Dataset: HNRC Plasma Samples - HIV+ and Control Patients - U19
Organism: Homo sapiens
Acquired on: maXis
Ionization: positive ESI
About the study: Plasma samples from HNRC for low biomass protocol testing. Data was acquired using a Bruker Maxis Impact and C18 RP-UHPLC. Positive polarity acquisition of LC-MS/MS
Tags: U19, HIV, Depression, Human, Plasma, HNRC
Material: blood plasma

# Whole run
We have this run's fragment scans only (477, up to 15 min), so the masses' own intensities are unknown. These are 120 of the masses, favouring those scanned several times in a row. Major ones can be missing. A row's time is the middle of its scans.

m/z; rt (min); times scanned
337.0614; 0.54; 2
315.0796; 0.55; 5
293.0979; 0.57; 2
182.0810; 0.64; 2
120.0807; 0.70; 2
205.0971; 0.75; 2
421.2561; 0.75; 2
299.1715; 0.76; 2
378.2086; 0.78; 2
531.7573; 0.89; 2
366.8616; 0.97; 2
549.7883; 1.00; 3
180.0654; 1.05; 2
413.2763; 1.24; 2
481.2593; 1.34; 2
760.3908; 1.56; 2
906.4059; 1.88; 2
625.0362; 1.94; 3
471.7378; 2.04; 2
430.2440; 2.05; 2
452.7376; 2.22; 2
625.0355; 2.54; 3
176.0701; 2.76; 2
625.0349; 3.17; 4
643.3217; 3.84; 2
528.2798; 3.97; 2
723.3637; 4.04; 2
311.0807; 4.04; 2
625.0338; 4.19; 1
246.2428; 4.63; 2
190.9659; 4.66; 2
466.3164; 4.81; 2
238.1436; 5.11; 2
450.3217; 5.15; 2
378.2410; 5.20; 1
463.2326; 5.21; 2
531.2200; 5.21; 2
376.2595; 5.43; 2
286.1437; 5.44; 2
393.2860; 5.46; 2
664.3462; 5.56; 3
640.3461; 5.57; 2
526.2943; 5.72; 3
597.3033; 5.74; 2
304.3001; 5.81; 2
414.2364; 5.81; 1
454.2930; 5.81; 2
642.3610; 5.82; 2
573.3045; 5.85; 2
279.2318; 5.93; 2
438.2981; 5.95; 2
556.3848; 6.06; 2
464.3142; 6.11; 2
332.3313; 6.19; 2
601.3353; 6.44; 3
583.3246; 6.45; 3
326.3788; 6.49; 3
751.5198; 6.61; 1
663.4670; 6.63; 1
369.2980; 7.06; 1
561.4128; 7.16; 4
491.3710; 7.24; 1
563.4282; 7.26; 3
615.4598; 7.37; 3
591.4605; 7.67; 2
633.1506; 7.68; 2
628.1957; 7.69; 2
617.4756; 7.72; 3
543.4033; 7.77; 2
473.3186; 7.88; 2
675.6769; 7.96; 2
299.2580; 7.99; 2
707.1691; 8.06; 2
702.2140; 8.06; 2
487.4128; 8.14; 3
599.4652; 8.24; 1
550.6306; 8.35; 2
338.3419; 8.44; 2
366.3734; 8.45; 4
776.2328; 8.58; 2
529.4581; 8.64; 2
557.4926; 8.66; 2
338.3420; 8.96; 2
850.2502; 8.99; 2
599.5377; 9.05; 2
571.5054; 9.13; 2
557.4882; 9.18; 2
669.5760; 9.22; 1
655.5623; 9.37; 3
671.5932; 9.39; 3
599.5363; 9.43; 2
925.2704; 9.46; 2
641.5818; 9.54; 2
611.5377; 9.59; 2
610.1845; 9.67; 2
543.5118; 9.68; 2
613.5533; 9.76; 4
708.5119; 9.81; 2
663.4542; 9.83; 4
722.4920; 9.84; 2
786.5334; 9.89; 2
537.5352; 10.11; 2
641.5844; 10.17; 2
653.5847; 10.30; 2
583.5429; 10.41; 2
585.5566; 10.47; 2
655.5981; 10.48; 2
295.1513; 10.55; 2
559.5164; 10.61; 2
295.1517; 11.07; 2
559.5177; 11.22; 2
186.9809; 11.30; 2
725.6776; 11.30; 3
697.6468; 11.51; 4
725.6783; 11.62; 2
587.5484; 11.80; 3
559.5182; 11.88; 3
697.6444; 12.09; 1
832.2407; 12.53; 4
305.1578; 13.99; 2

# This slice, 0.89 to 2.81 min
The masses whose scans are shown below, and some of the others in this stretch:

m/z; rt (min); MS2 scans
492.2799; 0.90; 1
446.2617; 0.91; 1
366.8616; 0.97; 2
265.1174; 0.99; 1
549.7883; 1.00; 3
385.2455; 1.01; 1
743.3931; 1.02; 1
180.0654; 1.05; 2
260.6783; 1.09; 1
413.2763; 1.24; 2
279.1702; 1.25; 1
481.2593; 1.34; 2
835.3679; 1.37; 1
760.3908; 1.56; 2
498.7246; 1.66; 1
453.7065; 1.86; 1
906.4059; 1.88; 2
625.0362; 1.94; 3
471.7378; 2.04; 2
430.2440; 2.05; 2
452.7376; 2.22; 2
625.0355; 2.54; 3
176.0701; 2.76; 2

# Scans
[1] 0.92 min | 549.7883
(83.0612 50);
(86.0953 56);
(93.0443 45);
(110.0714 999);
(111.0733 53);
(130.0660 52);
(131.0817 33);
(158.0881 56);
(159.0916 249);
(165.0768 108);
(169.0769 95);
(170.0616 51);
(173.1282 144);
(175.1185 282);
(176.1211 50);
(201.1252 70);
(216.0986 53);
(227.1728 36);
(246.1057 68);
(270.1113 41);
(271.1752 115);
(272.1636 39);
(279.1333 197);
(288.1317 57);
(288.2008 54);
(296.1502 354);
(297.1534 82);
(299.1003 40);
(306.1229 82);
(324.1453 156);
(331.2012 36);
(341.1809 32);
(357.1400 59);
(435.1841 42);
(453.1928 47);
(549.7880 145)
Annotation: By mass alone: 173.1282 C8H17N2O2+, 159.0916 C10H11N2+, 110.0714 C5H8N3+. Often a marker: 159.0916 (tryptophan immonium), 110.0714 (histidine immonium); isomers are possible. No formula scored well. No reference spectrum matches.

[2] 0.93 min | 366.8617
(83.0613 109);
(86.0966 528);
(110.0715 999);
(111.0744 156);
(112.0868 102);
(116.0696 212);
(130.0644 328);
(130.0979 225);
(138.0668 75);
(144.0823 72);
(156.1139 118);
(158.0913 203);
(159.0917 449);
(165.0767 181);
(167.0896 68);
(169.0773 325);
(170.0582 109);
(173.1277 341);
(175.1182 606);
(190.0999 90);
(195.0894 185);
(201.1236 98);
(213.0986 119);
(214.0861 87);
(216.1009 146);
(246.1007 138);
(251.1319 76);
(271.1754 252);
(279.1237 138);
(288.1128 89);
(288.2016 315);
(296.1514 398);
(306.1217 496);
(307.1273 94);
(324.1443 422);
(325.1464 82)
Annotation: By mass alone: 159.0917 C10H11N2+, 112.0868 C5H10N3+, 110.0715 C5H8N3+, 86.0966 C5H12N+. Often a marker: 159.0917 (tryptophan immonium), 110.0715 (histidine immonium), 86.0966 (leucine or isoleucine immonium); isomers are possible. No formula scored well. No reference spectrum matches.

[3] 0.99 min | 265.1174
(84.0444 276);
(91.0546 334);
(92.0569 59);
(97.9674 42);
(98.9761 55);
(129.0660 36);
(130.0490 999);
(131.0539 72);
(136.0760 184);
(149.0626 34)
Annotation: C13H16N2O4, seen as [M+H]+. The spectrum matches Phenylacetylglutamine, N=C(O)CCC(N=C(O)Cc1ccccc1)C(=O)O (MSI level 2).
Fragment ions:
  136.0760 C8H10NO+ (*N=C(O)Cc1ccccc1)
  130.0490 C5H8NO3+ (*C(CCC(=N)O)C(=O)O)
  129.0660 C5H9N2O2+
  91.0546 C7H7+ benzyl/tropylium
  84.0444 C4H6NO+

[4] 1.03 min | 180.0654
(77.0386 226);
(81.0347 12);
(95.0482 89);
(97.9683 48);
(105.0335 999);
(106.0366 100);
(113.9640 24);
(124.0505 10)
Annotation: The ion is C9H10NO3+. Class: Benzene and substituted derivatives.
Fragment ions:
  105.0335 C7H5O+
  95.0482 C6H7O+
  77.0386 C6H5+

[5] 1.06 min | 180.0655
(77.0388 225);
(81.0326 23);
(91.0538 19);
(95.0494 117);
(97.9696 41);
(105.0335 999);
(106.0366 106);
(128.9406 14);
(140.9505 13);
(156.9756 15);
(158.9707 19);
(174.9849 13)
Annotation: The ion is C9H10NO3+. Class: Benzene and substituted derivatives.
Fragment ions:
  105.0335 C7H5O+
  95.0494 C6H7O+
  77.0388 C6H5+

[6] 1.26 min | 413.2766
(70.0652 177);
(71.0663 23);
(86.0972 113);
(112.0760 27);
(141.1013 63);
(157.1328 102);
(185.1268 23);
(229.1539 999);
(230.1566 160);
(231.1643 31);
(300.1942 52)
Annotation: C20H37N4O5+; most likely C20H36N4O5 as [M+H]+. No structure assigned. Class: Polypeptides.
Fragment ions:
  229.1539 C11H21N2O3+
  157.1328 C8H17N2O+
  141.1013 C7H13N2O+
  86.0972 C5H12N+
  70.0652 C4H8N+

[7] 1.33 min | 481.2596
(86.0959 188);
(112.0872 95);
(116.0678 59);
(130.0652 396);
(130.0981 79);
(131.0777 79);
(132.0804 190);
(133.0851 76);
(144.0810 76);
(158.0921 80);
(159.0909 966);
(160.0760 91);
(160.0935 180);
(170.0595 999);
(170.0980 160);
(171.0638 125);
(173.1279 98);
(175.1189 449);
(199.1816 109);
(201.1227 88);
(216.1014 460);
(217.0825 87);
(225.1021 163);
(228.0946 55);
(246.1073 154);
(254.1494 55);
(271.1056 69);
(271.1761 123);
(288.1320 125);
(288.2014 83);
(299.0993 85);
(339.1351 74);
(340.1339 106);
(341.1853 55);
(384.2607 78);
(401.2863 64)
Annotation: By mass alone: 158.0921 C6H12N3O2+, 144.0810 C10H10N+, 132.0804 C9H10N+, 130.0652 C9H8N+, 86.0959 C5H12N+. Often a marker: 130.0652 (indole methylene), 86.0959 (leucine or isoleucine immonium); isomers are possible. No formula scored well. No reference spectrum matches.

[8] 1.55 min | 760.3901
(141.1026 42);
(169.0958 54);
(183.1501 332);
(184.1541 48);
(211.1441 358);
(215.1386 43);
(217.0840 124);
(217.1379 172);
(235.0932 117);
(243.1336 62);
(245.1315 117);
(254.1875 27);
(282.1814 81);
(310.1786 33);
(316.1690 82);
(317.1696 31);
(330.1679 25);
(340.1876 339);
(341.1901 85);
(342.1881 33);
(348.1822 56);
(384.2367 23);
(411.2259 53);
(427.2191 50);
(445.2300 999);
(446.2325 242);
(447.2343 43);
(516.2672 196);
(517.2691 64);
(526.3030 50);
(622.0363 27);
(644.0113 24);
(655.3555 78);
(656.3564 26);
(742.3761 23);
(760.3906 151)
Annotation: C33H58N7O11S+; most likely C33H57N7O11S as [M+H]+. No structure assigned. Class: Polypeptides.
Fragment ions:
  760.3906 C33H58N7O11S+ (precursor)
  516.2672 C22H38N5O9+
  445.2300 C19H33N4O8+
  427.2191 C19H31N4O7+
  282.1814 C14H24N3O3+
  243.1336 C11H19N2O4+
  215.1386 C10H19N2O3+
  211.1441 C11H19N2O2+
  141.1026 C7H13N2O+

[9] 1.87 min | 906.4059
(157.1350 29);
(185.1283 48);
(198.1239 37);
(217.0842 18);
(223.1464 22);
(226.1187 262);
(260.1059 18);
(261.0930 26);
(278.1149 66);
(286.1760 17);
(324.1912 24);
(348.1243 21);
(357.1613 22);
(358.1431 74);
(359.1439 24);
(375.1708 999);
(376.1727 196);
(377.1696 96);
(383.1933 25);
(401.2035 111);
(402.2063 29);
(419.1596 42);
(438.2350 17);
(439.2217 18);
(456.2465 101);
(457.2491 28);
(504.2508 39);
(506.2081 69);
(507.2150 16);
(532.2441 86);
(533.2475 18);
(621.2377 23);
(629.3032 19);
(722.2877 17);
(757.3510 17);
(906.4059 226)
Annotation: [M+H]+ of C37H63N9O13S2; a weak lead is CSCCC(NC(=O)C(CCC(N)=O)NC(=O)C1CCCN1C(=O)C(CCSC)NC(=O)C(CC(=O)O)NC(=O)C(NC(=O)C(CC(C)C)NC(=O)C(C)N)C(C)O)C(=O)O or something close to it.
Fragment ions:
  906.4059 C37H64N9O13S2+ (precursor)
  185.1283 C9H17N2O2+
Structure candidates for C37H63N9O13S2 [M+H]+, most likely first:
  CSCCC(NC(=O)C(CCC(N)=O)NC(=O)C1CCCN1C(=O)C(CCSC)NC(=O)C(CC(=O)O)NC(=O)C(NC(=O)C(CC(C)C)NC(=O)C(C)N)C(C)O)C(=O)O (0.40)
  CSCCC(NC(=O)C(CCC(N)=O)NC(=O)C1CCCN1C(=O)C(CCSC)NC(=O)C(CC(=O)O)NC(=O)C(NC(=O)C(C)NC(=O)C(N)CC(C)C)C(C)O)C(=O)O (in silico) (0.03)
  something else (0.57)

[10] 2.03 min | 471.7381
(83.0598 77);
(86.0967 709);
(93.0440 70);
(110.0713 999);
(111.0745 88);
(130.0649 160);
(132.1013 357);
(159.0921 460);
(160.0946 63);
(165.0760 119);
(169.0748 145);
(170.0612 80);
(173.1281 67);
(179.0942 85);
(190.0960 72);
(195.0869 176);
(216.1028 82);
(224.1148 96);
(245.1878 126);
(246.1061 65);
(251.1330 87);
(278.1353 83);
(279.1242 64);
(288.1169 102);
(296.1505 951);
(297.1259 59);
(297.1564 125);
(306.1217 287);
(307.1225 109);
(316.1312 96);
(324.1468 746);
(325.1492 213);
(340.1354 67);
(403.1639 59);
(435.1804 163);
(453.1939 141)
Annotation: By mass alone: 159.0921 C10H11N2+, 130.0649 C9H8N+, 110.0713 C5H8N3+, 86.0967 C5H12N+, 83.0598 C4H7N2+. Often a marker: 159.0921 (tryptophan immonium), 130.0649 (indole methylene), 110.0713 (histidine immonium); isomers are possible. No formula scored well. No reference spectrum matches.

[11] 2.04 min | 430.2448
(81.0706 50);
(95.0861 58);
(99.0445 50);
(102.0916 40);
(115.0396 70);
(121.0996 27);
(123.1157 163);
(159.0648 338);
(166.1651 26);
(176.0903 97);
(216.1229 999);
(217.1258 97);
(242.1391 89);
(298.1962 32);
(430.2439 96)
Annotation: Likely COC(=O)CCC(=O)OCCN1C(C)(C)CC(OC(=O)CCC(=O)OC)CC1(C)C (C21H35NO8, [M+H]+). Class: Carboxylic acids and derivatives.
Fragment ions:
  430.2439 C21H36NO8+ (precursor)
  242.1391 C12H20NO4+
  216.1229 C10H18NO4+
  159.0648 C7H11O4+ (*CCOC(=O)CCC(=O)OC)
  115.0396 C5H7O3+ (*C(=O)CCC(=O)OC)
  102.0916 C5H12NO+
  99.0445 C5H7O2+
  95.0861 C7H11+
  81.0706 C6H9+
Structure candidates for C21H35NO8 [M+H]+, most likely first:
  COC(=O)CCC(=O)OCCN1C(C)(C)CC(OC(=O)CCC(=O)OC)CC1(C)C (0.78)
  something else (0.22)

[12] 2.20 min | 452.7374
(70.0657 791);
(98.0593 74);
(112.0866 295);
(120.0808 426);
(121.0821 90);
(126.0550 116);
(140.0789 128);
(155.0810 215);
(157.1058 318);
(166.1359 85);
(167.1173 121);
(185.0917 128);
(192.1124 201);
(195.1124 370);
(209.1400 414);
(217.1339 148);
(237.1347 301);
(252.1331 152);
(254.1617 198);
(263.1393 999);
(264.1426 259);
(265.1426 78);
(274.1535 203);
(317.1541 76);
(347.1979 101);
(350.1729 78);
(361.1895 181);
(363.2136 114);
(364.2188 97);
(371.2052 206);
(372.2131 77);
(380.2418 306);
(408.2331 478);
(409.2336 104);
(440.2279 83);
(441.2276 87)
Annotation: By mass alone: 126.0550 C6H8NO2+, 120.0808 C8H10N+, 112.0866 C5H10N3+, 70.0657 C4H8N+. Often a marker: 120.0808 (phenylalanine immonium), 70.0657 (proline immonium); isomers are possible. No formula scored well. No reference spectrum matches.

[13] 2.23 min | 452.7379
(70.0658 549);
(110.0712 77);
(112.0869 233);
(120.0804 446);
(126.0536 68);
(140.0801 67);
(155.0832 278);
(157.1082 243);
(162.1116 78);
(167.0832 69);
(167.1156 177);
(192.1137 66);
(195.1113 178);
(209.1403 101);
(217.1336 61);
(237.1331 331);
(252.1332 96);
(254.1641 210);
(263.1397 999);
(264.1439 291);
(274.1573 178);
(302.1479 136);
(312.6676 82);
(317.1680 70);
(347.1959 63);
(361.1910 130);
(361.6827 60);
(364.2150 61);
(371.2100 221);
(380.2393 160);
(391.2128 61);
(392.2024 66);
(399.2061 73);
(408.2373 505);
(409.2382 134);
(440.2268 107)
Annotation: By mass alone: 157.1082 C6H13N4O+, 120.0804 C8H10N+, 112.0869 C5H10N3+, 110.0712 C5H8N3+. Often a marker: 120.0804 (phenylalanine immonium); isomers are possible. No formula scored well. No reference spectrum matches.

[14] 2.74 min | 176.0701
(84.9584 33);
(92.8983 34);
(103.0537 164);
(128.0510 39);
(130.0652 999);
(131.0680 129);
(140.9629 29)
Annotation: C10H10NO2+; most likely C10H9NO2 as [M+H]+. No structure assigned. Class: Indoles and derivatives.
Fragment ions:
  130.0652 C9H8N+
  103.0537 C8H7+
Structure candidates for C10H9NO2 [M+H]+, most likely first:
  Indole-3-acetic acid, O=C(O)Cc1c[nH]c2ccccc12 (0.35)
  something else (0.65)

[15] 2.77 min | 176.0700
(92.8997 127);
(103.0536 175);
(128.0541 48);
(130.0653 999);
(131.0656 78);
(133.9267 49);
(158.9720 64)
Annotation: C10H10NO2+; most likely C10H9NO2 as [M+H]+. No structure assigned. Class: Indoles and derivatives.
Fragment ions:
  130.0653 C9H8N+
  103.0536 C8H7+
Structure candidates for C10H9NO2 [M+H]+, most likely first:
  Indole-3-acetic acid, O=C(O)Cc1c[nH]c2ccccc12 (0.35)
  something else (0.65)

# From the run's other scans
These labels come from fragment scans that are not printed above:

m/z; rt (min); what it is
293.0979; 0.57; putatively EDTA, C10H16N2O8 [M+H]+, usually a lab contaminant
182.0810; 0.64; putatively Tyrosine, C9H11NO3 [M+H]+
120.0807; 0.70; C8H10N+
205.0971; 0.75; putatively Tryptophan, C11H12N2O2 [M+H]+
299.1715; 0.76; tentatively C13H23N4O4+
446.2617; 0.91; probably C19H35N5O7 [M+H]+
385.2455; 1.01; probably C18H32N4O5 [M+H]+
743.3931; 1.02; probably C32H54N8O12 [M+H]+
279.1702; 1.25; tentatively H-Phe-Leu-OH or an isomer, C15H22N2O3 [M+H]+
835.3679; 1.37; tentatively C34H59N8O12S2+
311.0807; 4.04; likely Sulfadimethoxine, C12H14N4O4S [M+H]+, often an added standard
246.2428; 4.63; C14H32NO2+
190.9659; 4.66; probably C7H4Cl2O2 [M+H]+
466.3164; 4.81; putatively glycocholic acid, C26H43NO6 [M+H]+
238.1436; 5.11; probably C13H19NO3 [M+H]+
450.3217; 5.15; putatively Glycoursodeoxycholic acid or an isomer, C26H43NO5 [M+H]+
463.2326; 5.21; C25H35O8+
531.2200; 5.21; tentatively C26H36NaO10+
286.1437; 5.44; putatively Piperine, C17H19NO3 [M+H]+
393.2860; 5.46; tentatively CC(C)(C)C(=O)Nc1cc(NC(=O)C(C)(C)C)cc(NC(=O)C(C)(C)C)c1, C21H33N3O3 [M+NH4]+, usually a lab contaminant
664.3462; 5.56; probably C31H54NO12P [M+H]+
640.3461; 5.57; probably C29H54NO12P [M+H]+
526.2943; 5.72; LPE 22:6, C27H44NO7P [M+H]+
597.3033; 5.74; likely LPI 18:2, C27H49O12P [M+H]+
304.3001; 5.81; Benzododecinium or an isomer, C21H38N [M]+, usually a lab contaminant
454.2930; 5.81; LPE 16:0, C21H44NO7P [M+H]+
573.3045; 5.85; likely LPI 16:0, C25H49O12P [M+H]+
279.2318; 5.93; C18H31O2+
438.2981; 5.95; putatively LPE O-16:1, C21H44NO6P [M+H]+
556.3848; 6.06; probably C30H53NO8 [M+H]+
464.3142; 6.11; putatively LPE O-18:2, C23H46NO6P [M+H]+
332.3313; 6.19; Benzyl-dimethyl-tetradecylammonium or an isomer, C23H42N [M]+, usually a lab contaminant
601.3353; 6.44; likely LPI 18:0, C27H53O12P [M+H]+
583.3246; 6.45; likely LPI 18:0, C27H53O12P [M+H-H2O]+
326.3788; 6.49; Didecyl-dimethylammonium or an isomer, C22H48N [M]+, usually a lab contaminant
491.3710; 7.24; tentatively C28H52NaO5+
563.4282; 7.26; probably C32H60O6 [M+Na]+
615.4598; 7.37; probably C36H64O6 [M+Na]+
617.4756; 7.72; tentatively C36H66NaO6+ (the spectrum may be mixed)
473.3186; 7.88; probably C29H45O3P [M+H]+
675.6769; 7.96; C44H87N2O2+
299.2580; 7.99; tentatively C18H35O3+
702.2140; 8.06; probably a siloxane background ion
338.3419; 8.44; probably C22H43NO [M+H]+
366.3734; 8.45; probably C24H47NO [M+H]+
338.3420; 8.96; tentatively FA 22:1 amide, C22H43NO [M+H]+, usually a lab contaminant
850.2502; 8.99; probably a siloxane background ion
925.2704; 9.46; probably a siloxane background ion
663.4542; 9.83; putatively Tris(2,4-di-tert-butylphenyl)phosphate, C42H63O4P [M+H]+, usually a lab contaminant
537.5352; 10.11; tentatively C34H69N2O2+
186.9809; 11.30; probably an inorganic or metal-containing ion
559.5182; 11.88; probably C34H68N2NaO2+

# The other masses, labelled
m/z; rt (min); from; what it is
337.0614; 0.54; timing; probably [M+2Na-H]+ of the molecule that gives 293.0979 (putatively EDTA), usually a lab contaminant
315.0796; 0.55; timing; probably [M+Na]+ of the molecule that gives 293.0979 (putatively EDTA), usually a lab contaminant
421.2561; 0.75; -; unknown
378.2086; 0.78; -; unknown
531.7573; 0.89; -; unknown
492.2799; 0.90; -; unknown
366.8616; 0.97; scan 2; unknown
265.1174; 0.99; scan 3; putatively Phenylacetylglutamine, C13H16N2O4 [M+H]+
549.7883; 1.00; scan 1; unknown
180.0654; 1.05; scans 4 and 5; C9H10NO3+
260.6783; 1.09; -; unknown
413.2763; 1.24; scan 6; probably C20H36N4O5 [M+H]+
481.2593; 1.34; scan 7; unknown
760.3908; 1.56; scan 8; probably C33H57N7O11S [M+H]+
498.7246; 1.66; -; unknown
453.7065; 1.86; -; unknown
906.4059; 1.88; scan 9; tentatively CSCCC(NC(=O)C(CCC(N)=O)NC(=O)C1CCCN1C(=O)C(CCSC)NC(=O)C(CC(=O)O)NC(=O)C(NC(=O)C(CC(C)C)NC(=O)C(C)N)C(C)O)C(=O)O or an isomer, C37H63N9O13S2 [M+H]+
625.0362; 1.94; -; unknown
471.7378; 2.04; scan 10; unknown
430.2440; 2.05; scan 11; likely COC(=O)CCC(=O)OCCN1C(C)(C)CC(OC(=O)CCC(=O)OC)CC1(C)C, C21H35NO8 [M+H]+, usually a lab contaminant
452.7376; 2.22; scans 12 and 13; unknown
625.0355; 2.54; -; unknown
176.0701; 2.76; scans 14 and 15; probably C10H9NO2 [M+H]+
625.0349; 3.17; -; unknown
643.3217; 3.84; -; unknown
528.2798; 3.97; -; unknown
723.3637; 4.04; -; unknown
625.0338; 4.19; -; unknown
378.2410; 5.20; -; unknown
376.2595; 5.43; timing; probably [M+H]+ of the molecule that gives 393.2860 (C21H33N3O3), usually a lab contaminant
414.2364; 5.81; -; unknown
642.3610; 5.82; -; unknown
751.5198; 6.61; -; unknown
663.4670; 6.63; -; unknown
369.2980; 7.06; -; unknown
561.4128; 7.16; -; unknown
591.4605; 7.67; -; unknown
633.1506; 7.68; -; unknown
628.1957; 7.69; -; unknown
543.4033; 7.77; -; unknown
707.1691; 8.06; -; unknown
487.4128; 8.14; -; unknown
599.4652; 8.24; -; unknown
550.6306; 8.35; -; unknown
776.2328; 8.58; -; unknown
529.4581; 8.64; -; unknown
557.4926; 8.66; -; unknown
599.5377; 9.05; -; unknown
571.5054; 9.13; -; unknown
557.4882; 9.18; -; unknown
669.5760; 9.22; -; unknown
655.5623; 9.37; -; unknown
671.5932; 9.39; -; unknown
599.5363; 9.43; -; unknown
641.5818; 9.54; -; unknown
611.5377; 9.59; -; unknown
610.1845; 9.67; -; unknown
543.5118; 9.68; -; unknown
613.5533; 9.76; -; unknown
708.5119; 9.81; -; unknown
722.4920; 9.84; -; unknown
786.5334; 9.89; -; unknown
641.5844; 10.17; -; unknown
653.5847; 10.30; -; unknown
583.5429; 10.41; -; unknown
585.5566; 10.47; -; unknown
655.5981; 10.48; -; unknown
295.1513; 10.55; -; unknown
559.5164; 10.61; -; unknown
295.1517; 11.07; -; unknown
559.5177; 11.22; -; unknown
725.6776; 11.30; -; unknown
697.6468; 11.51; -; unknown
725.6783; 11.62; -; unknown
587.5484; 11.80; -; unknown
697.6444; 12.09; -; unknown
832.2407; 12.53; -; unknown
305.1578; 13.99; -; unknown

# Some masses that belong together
- At 0.57 min, 3 masses probably come from one molecule, putatively EDTA (C10H16N2O8), usually a lab contaminant: 293.0979 [M+H]+, 315.0796 [M+Na]+ and 337.0614 [M+2Na-H]+.
- At 5.46 min, 2 masses probably come from one molecule, tentatively CC(C)(C)C(=O)Nc1cc(NC(=O)C(C)(C)C)cc(NC(=O)C(C)(C)C)c1 (C21H33N3O3), usually a lab contaminant: 393.2860 [M+NH4]+ and 376.2595 [M+H]+.